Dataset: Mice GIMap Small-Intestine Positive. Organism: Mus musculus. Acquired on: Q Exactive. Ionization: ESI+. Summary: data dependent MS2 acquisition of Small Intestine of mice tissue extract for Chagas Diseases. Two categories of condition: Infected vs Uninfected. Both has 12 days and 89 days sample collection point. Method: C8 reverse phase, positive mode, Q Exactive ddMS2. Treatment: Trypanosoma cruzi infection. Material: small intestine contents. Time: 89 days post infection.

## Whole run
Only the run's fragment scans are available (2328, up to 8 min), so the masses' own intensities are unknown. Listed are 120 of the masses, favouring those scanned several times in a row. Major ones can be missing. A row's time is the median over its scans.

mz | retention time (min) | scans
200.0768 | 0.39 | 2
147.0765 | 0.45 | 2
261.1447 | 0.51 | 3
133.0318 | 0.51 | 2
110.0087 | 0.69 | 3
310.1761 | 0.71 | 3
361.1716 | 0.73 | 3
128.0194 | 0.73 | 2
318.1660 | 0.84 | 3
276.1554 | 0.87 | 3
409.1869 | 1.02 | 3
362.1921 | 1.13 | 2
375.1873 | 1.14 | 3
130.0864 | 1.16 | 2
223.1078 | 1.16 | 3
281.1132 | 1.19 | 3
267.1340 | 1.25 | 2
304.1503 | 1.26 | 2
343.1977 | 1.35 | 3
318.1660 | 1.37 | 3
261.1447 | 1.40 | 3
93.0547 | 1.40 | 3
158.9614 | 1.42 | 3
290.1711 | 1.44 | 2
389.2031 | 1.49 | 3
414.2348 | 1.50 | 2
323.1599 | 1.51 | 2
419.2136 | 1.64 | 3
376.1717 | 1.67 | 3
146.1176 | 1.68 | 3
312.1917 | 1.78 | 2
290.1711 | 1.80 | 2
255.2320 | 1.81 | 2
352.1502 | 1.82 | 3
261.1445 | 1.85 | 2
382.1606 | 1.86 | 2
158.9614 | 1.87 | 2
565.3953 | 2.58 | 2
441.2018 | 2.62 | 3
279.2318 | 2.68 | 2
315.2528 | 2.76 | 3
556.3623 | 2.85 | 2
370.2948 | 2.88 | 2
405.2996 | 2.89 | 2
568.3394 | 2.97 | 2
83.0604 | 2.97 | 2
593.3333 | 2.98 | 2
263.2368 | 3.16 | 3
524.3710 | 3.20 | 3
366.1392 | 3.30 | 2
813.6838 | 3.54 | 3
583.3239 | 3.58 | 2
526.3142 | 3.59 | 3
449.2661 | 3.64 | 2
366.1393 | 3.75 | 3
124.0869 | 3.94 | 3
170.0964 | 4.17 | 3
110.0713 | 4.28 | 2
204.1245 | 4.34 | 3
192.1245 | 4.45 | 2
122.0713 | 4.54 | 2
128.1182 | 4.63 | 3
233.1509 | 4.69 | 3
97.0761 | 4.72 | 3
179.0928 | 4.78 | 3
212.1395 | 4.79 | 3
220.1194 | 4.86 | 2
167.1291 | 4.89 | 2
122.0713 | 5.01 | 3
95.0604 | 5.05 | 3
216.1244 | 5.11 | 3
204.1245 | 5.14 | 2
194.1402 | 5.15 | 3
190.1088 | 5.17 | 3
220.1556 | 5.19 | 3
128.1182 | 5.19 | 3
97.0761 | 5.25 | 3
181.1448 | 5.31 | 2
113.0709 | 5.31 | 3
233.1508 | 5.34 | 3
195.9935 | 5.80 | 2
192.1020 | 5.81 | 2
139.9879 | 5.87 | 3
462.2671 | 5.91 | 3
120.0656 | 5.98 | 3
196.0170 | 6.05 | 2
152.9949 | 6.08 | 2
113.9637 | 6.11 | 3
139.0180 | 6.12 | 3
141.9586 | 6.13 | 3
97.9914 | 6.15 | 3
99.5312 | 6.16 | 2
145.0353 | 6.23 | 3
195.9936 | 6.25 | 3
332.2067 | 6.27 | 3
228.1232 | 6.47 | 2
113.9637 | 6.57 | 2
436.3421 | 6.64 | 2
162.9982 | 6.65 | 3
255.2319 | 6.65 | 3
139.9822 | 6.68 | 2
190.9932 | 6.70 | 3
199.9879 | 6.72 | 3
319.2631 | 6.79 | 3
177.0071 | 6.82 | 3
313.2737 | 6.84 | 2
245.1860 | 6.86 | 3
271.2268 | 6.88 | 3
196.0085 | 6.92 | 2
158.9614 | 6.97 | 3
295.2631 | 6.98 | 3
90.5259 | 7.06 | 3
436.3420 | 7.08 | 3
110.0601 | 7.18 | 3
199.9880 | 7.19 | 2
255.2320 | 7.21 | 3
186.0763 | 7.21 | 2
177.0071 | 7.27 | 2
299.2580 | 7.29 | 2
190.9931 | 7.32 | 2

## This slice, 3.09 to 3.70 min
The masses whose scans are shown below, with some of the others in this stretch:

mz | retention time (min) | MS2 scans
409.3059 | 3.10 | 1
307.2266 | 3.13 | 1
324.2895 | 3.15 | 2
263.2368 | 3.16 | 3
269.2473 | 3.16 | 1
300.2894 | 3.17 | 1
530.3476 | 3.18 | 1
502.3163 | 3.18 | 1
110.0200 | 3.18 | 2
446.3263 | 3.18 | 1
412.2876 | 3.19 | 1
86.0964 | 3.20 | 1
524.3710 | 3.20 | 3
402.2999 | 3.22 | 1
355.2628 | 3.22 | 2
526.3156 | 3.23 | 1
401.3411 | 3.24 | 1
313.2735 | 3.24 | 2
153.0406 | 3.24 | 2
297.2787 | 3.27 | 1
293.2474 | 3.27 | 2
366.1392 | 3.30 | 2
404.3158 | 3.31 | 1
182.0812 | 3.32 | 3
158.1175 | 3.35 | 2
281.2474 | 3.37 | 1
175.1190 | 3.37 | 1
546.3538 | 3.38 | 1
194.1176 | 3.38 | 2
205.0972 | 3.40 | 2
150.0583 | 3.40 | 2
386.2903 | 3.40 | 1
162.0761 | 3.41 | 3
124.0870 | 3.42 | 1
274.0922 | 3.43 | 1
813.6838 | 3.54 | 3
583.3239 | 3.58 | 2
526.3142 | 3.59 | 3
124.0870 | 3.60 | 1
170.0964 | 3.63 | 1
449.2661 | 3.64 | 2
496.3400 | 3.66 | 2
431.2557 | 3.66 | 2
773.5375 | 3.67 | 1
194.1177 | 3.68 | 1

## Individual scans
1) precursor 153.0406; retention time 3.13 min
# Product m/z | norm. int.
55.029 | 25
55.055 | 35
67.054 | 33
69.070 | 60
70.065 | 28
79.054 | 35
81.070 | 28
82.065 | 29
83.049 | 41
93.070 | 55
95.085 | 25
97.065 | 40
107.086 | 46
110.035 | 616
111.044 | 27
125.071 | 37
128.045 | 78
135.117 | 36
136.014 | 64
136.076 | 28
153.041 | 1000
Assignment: C5H5N4O2+; most likely C5H4N4O2 as [M+H]+. No structure assigned.
Candidates for C5H4N4O2 [M+H]+, with the chance of each: Oxypurinol, O=c1nc2[nH][nH]cc-2c(=O)[nH]1, p=11% | other, p=89%
Peak assignments: 55.029 C2H3N2+ (C3H2N2O2 lost) | 110.035 C4H4N3O+ (HNCO lost) | 153.041 C5H5N4O2+ (precursor)

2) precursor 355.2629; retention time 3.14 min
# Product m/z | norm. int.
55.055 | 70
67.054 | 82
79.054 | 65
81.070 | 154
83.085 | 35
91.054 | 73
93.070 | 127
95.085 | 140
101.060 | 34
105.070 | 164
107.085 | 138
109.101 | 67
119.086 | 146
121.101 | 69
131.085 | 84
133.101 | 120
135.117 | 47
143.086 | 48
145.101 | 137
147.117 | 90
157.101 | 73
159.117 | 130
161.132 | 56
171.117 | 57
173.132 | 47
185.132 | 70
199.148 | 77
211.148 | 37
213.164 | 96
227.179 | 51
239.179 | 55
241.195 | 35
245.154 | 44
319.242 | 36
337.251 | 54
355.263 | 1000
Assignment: Ion formula C24H35O2+; adduct and structure open.
Peak assignments: 55.055 C4H7+ | 67.054 C5H7+ | 79.054 C6H7+ | 81.070 C6H9+ | 83.085 C6H11+ | 91.054 C7H7+ | 93.070 C7H9+ | 95.085 C7H11+ | 101.060 C5H9O2+ | 105.070 C8H9+ | 107.085 C8H11+ | 109.101 C8H13+ | 119.086 C9H11+ | 121.101 C9H13+ | 131.085 C10H11+ | 133.101 C10H13+ | 135.117 C10H15+ | 143.086 C11H11+ | 145.101 C11H13+ | 147.117 C11H15+ | 157.101 C12H13+ | 159.117 C12H15+ | 161.132 C12H17+ | 171.117 C13H15+ | 173.132 C13H17+ | 185.132 C14H17+ | 199.148 C15H19+ | 211.148 C16H19+ | 213.164 C16H21+ | 227.179 C17H23+ | 239.179 C18H23+ | 241.195 C18H25+ | 245.154 C16H21O2+ | 319.242 C24H31+ (2 H2O lost) | 355.263 C24H35O2+ (precursor)

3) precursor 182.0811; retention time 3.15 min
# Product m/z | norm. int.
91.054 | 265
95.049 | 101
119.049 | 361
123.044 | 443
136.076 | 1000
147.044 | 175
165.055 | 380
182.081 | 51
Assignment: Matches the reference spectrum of Tyrosine. Formula C9H11NO3, ion [M+H]+, structure NC(Cc1ccc(O)cc1)C(=O)O.
Peak assignments: 91.054 C7H7+ (C2H5NO3 lost) | 95.049 C6H7O+ (C3H5NO2 lost) | 119.049 C8H7O+ (CH5NO2 lost) | 123.044 C7H7O2+ (C2H5NO lost) | 136.076 C8H10NO+ (CH2O2 lost) | 147.044 C9H7O2+ (H2O + NH3 lost) | 165.055 C9H9O3+ (NH3 lost) | 182.081 C9H12NO3+ (precursor)

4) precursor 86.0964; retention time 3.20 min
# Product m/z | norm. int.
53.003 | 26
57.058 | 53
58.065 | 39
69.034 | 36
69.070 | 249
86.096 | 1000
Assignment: Ion formula C5H12N+; adduct and structure open.
Peak assignments: 58.065 C3H8N+ (C2H4 lost) | 69.070 C5H9+ (NH3 lost) | 86.096 C5H12N+ (precursor)

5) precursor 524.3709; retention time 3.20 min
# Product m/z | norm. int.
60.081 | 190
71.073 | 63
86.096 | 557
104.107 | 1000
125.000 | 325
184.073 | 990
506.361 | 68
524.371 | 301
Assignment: LPC 18:0, C26H54NO7P, [M+H]+; lysophosphatidylcholine by its class-specific fragments.
Peak assignments: 60.081 C3H10N+ | 86.096 C5H12N+ | 104.107 C5H14NO+ | 125.000 C2H6O4P+ | 184.073 C5H15NO4P+ | 506.361 C26H53NO6P+ (H2O lost) | 524.371 C26H55NO7P+ (precursor)

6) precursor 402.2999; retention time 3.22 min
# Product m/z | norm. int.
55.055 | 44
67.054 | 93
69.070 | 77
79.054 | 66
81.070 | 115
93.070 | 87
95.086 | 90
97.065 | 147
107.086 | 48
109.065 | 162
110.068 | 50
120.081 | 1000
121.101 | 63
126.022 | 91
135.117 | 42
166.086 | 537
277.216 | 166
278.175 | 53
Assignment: Ion formula C25H40NO3+; adduct and structure open.
Peak assignments: 55.055 C4H7+ | 67.054 C5H7+ | 69.070 C5H9+ | 79.054 C6H7+ | 81.070 C6H9+ | 93.070 C7H9+ | 95.086 C7H11+ | 97.065 C6H9O+ | 107.086 C8H11+ | 109.065 C7H9O+ | 120.081 C8H10N+ | 121.101 C9H13+ | 135.117 C10H15+ | 166.086 C9H12NO2+ | 277.216 C18H29O2+ | 278.175 C16H24NO3+

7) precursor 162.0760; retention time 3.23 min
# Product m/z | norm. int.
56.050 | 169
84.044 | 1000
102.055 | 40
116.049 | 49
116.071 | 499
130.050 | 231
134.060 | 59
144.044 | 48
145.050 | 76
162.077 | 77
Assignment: Putatively Glutamic acid gamma methyl ester (C6H11NO4, [M+H]+): COC(=O)CCC(N)C(=O)O.
Peak assignments: 56.050 C3H6N+ | 84.044 C4H6NO+ (C2H6O3 lost) | 102.055 C4H8NO2+ (C2H4O2 lost) | 116.071 C5H10NO2+ (CH2O2 lost) | 130.050 C5H8NO3+ (CH4O lost) | 145.050 C6H9O4+ (NH3 lost) | 162.077 C6H12NO4+ (precursor)

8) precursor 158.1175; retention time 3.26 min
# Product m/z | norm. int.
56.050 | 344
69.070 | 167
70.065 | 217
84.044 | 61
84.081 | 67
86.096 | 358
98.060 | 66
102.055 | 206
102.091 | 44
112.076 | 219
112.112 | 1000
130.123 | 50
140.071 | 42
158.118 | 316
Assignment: C8H16NO2+; most likely C8H15NO2 as [M+H]+. No structure assigned. Likely class: Carboxylic acids and derivatives.
Candidates for C8H15NO2 [M+H]+, with the chance of each: 2-(ethenylamino)-4-methylpentanoic acid, C=CNC(CC(C)C)C(=O)O, p=13% | 2-methyl-4-(2-methylpropyl)-1,3-oxazolidin-5-one, CC(C)CC1NC(C)OC1=O, p=4% | other, p=83%
Peak assignments: 56.050 C3H6N+ | 69.070 C5H9+ (C3H7NO2 lost) | 70.065 C4H8N+ (C4H8O2 lost) | 84.044 C4H6NO+ (C4H10O lost) | 84.081 C5H10N+ (C3H6O2 lost) | 86.096 C5H12N+ (C3H4O2 lost) | 98.060 C5H8NO+ (C3H8O lost) | 102.055 C4H8NO2+ (C4H8 lost) | 102.091 C5H12NO+ (C3H4O lost) | 112.076 C6H10NO+ (C2H6O lost) | 112.112 C7H14N+ (CH2O2 lost) | 130.123 C7H16NO+ (CO lost) | 158.118 C8H16NO2+ (precursor)

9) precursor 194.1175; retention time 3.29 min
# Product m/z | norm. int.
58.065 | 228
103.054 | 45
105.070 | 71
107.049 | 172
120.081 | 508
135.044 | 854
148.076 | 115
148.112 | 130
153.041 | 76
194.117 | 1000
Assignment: Ion formula C11H16NO2+; adduct and structure open.
Peak assignments: 58.065 C3H8N+ | 103.054 C8H7+ (C3H9NO2 lost) | 105.070 C8H9+ (C3H7NO2 lost) | 107.049 C7H7O+ (C4H9NO lost) | 120.081 C8H10N+ (C3H6O2 lost) | 135.044 C8H7O2+ (C3H9N lost) | 148.076 C9H10NO+ (C2H6O lost) | 148.112 C10H14N+ (CH2O2 lost) | 194.117 C11H16NO2+ (precursor)

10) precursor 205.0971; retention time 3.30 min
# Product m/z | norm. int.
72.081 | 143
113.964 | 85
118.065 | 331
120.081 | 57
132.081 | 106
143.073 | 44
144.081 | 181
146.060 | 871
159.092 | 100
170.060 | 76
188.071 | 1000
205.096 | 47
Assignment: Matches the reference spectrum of Tryptophan. Formula C11H12N2O2, ion [M+H]+, structure c12ccccc1[nH]cc2CC(N)C(=O)O. Isomers are not excluded.
Peak assignments: 118.065 C8H8N+ (C3H5NO2 lost) | 132.081 C9H10N+ (C2H3NO2 lost) | 144.081 C10H10N+ (CH3NO2 lost) | 146.060 C9H8NO+ (C2H5NO lost) | 159.092 C10H11N2+ tryptophan immonium | 170.060 C11H8NO+ (H2O + NH3 lost) | 188.071 C11H10NO2+ (NH3 lost) | 205.096 C11H13N2O2+ (precursor)

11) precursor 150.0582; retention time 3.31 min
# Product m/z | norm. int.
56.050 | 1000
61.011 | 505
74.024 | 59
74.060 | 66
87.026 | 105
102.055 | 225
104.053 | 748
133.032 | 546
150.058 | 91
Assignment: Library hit: Methionine; C5H11NO2S; [M+H]+; CSCCC(N)C(=O)O.
Peak assignments: 56.050 C3H6N+ (C2H6O2S lost) | 61.011 C2H5S+ (C3H7NO2 lost) | 74.024 C2H4NO2+ (C3H8S lost) | 74.060 C3H8NO+ (C2H4OS lost) | 87.026 C4H7S+ (CH5NO2 lost) | 102.055 C4H8NO2+ (CH4S lost) | 104.053 C4H10NS+ (CH2O2 lost) | 133.032 C5H9O2S+ (NH3 lost) | 150.058 C5H12NO2S+ (precursor)

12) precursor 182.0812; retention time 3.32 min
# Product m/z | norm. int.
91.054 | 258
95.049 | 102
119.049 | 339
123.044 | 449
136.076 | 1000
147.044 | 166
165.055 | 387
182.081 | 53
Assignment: Ion formula C9H12NO3+; adduct and structure open.
Peak assignments: 91.054 C7H7+ (C2H5NO3 lost) | 95.049 C6H7O+ (C3H5NO2 lost) | 119.049 C8H7O+ (CH5NO2 lost) | 123.044 C7H7O2+ (C2H5NO lost) | 136.076 C8H10NO+ (CH2O2 lost) | 147.044 C9H7O2+ (H2O + NH3 lost) | 165.055 C9H9O3+ (NH3 lost) | 182.081 C9H12NO3+ (precursor)

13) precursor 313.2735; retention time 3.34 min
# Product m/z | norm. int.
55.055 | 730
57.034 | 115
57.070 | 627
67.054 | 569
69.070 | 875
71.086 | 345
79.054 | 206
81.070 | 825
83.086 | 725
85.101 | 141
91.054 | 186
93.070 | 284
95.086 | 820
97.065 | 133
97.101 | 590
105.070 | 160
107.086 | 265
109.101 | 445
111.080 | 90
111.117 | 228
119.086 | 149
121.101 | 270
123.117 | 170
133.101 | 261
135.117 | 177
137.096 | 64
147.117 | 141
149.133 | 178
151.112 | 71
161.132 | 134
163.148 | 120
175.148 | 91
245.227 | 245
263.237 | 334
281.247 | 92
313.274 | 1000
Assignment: Ion formula C19H37O3+; adduct and structure open.
Peak assignments: 55.055 C4H7+ | 57.034 C3H5O+ | 57.070 C4H9+ | 67.054 C5H7+ | 69.070 C5H9+ | 71.086 C5H11+ | 79.054 C6H7+ | 81.070 C6H9+ | 83.086 C6H11+ | 85.101 C6H13+ | 91.054 C7H7+ | 93.070 C7H9+ | 95.086 C7H11+ | 97.065 C6H9O+ | 97.101 C7H13+ | 105.070 C8H9+ | 107.086 C8H11+ | 109.101 C8H13+ | 111.080 C7H11O+ | 111.117 C8H15+ | 119.086 C9H11+ | 121.101 C9H13+ | 123.117 C9H15+ | 133.101 C10H13+ | 135.117 C10H15+ | 137.096 C9H13O+ | 147.117 C11H15+ | 149.133 C11H17+ | 151.112 C10H15O+ | 161.132 C12H17+ | 163.148 C12H19+ | 245.227 C18H29+ | 263.237 C18H31O+ | 281.247 C18H33O2+ (CH4O lost) | 313.274 C19H37O3+ (precursor)

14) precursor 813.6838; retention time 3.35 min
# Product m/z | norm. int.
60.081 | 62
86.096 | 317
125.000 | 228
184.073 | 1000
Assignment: [M+H]+ of SM 42:2;O2, C47H93N2O6P (rule-based lipid annotation).
Peak assignments: 60.081 C3H10N+ | 86.096 C5H12N+ | 125.000 C2H6O4P+ | 184.073 C5H15NO4P+

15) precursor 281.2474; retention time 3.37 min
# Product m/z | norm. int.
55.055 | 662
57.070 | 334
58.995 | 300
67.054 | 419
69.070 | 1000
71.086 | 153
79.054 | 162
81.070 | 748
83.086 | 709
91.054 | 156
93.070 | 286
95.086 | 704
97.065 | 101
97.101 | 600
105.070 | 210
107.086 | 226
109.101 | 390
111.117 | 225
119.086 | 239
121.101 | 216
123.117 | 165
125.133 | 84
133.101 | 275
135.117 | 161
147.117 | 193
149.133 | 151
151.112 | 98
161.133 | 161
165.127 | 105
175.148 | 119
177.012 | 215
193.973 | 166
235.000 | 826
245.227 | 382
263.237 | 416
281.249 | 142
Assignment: Ion formula C18H33O2+; adduct and structure open.
Peak assignments: 55.055 C4H7+ | 57.070 C4H9+ | 67.054 C5H7+ | 69.070 C5H9+ | 71.086 C5H11+ | 79.054 C6H7+ | 81.070 C6H9+ | 83.086 C6H11+ | 91.054 C7H7+ | 93.070 C7H9+ | 95.086 C7H11+ | 97.065 C6H9O+ | 97.101 C7H13+ | 105.070 C8H9+ | 107.086 C8H11+ | 109.101 C8H13+ | 111.117 C8H15+ | 119.086 C9H11+ | 121.101 C9H13+ | 123.117 C9H15+ | 125.133 C9H17+ | 133.101 C10H13+ | 135.117 C10H15+ | 147.117 C11H15+ | 149.133 C11H17+ | 151.112 C10H15O+ | 165.127 C11H17O+ | 245.227 C18H29+ (2 H2O lost) | 263.237 C18H31O+ (H2O lost) | 281.249 C18H33O2+ (precursor)

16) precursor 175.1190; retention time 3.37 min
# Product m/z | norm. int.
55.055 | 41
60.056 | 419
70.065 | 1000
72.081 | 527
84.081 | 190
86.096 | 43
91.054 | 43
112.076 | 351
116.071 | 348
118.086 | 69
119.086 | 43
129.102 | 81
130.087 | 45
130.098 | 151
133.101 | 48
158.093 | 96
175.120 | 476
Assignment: C6H15N4O2+; most likely C6H14N4O2 as [M+H]+. No structure assigned. Likely class: Carboxylic acids and derivatives.
Candidates for C6H14N4O2 [M+H]+, with the chance of each: Arginine, NC(N)=NCCCC(N)C(=O)O, p=41% | other, p=59%
Peak assignments: 55.055 C4H7+ | 70.065 C4H8N+ | 72.081 C4H10N+ | 84.081 C5H10N+ (CH5N3O2 lost) | 86.096 C5H12N+ (CH3N3O2 lost) | 116.071 C5H10NO2+ (CH5N3 lost) | 118.086 C5H12NO2+ (CH3N3 lost) | 130.098 C5H12N3O+ (CH3NO lost) | 158.093 C6H12N3O2+ (NH3 lost) | 175.120 C6H15N4O2+ (precursor)

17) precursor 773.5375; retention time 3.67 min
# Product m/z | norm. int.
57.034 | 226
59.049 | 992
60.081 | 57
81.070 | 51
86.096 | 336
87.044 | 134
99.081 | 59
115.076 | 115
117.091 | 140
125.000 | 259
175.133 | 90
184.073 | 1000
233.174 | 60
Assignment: Low-mass fragments fit 117.091 C6H13O2+, 115.076 C6H11O2+, 99.081 C6H11O+, 87.044 C4H7O2+, 86.096 C5H12N+, 81.070 C6H9+, 60.081 C3H10N+, 59.049 C3H7O+, 57.034 C3H5O+.

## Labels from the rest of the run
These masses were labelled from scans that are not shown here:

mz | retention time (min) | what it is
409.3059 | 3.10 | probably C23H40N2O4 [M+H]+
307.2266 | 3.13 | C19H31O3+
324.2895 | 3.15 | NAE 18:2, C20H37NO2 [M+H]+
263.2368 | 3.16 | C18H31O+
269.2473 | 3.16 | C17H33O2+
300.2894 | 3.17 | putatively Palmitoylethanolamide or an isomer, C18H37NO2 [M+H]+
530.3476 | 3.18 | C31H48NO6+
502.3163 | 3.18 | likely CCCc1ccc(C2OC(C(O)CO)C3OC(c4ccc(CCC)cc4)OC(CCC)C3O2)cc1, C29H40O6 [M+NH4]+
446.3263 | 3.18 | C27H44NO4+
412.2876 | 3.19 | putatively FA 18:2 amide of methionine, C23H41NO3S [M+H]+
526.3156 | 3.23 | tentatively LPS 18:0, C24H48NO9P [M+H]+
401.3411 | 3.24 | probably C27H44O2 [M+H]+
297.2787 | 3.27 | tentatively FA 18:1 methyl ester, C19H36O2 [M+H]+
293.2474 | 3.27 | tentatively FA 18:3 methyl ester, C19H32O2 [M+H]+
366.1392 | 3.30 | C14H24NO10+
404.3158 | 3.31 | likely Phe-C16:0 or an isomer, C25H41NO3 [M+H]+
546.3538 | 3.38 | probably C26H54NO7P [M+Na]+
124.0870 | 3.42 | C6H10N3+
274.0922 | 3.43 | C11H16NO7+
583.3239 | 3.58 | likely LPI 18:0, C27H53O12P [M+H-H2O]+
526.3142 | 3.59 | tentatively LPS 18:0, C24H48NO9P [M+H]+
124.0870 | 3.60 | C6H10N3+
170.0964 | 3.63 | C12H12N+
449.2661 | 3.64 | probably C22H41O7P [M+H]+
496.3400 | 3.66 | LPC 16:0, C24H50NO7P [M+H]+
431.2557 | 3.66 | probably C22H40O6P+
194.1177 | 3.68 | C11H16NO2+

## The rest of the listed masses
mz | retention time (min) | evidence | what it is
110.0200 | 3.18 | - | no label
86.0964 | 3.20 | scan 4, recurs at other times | C5H12N+ (perhaps background, or a peak's tail)
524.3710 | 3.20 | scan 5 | LPC 18:0, C26H54NO7P [M+H]+
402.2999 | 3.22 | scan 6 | C25H40NO3+
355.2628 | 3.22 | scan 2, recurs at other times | C24H35O2+ (perhaps background, or a peak's tail)
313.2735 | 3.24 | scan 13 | C19H37O3+
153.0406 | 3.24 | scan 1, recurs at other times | probably C5H4N4O2 [M+H]+ (perhaps background, or a peak's tail)
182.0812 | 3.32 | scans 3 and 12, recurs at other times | putatively Tyrosine, C9H11NO3 [M+H]+ (perhaps background, or a peak's tail)
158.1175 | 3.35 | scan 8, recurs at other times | probably C8H15NO2 [M+H]+ (perhaps background, or a peak's tail)
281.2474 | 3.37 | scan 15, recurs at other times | C18H33O2+ (perhaps background, or a peak's tail)
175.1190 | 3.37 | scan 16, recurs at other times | probably C6H14N4O2 [M+H]+ (perhaps background, or a peak's tail)
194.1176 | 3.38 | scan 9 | C11H16NO2+
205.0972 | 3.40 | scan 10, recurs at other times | putatively Tryptophan, C11H12N2O2 [M+H]+ (perhaps background, or a peak's tail)
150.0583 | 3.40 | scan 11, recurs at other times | putatively Methionine, C5H11NO2S [M+H]+ (perhaps background, or a peak's tail)
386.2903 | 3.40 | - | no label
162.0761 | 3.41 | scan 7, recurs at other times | putatively Glutamic acid gamma methyl ester, C6H11NO4 [M+H]+ (perhaps background, or a peak's tail)
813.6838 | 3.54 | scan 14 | SM 42:2;O2, C47H93N2O6P [M+H]+
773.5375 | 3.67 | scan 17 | no label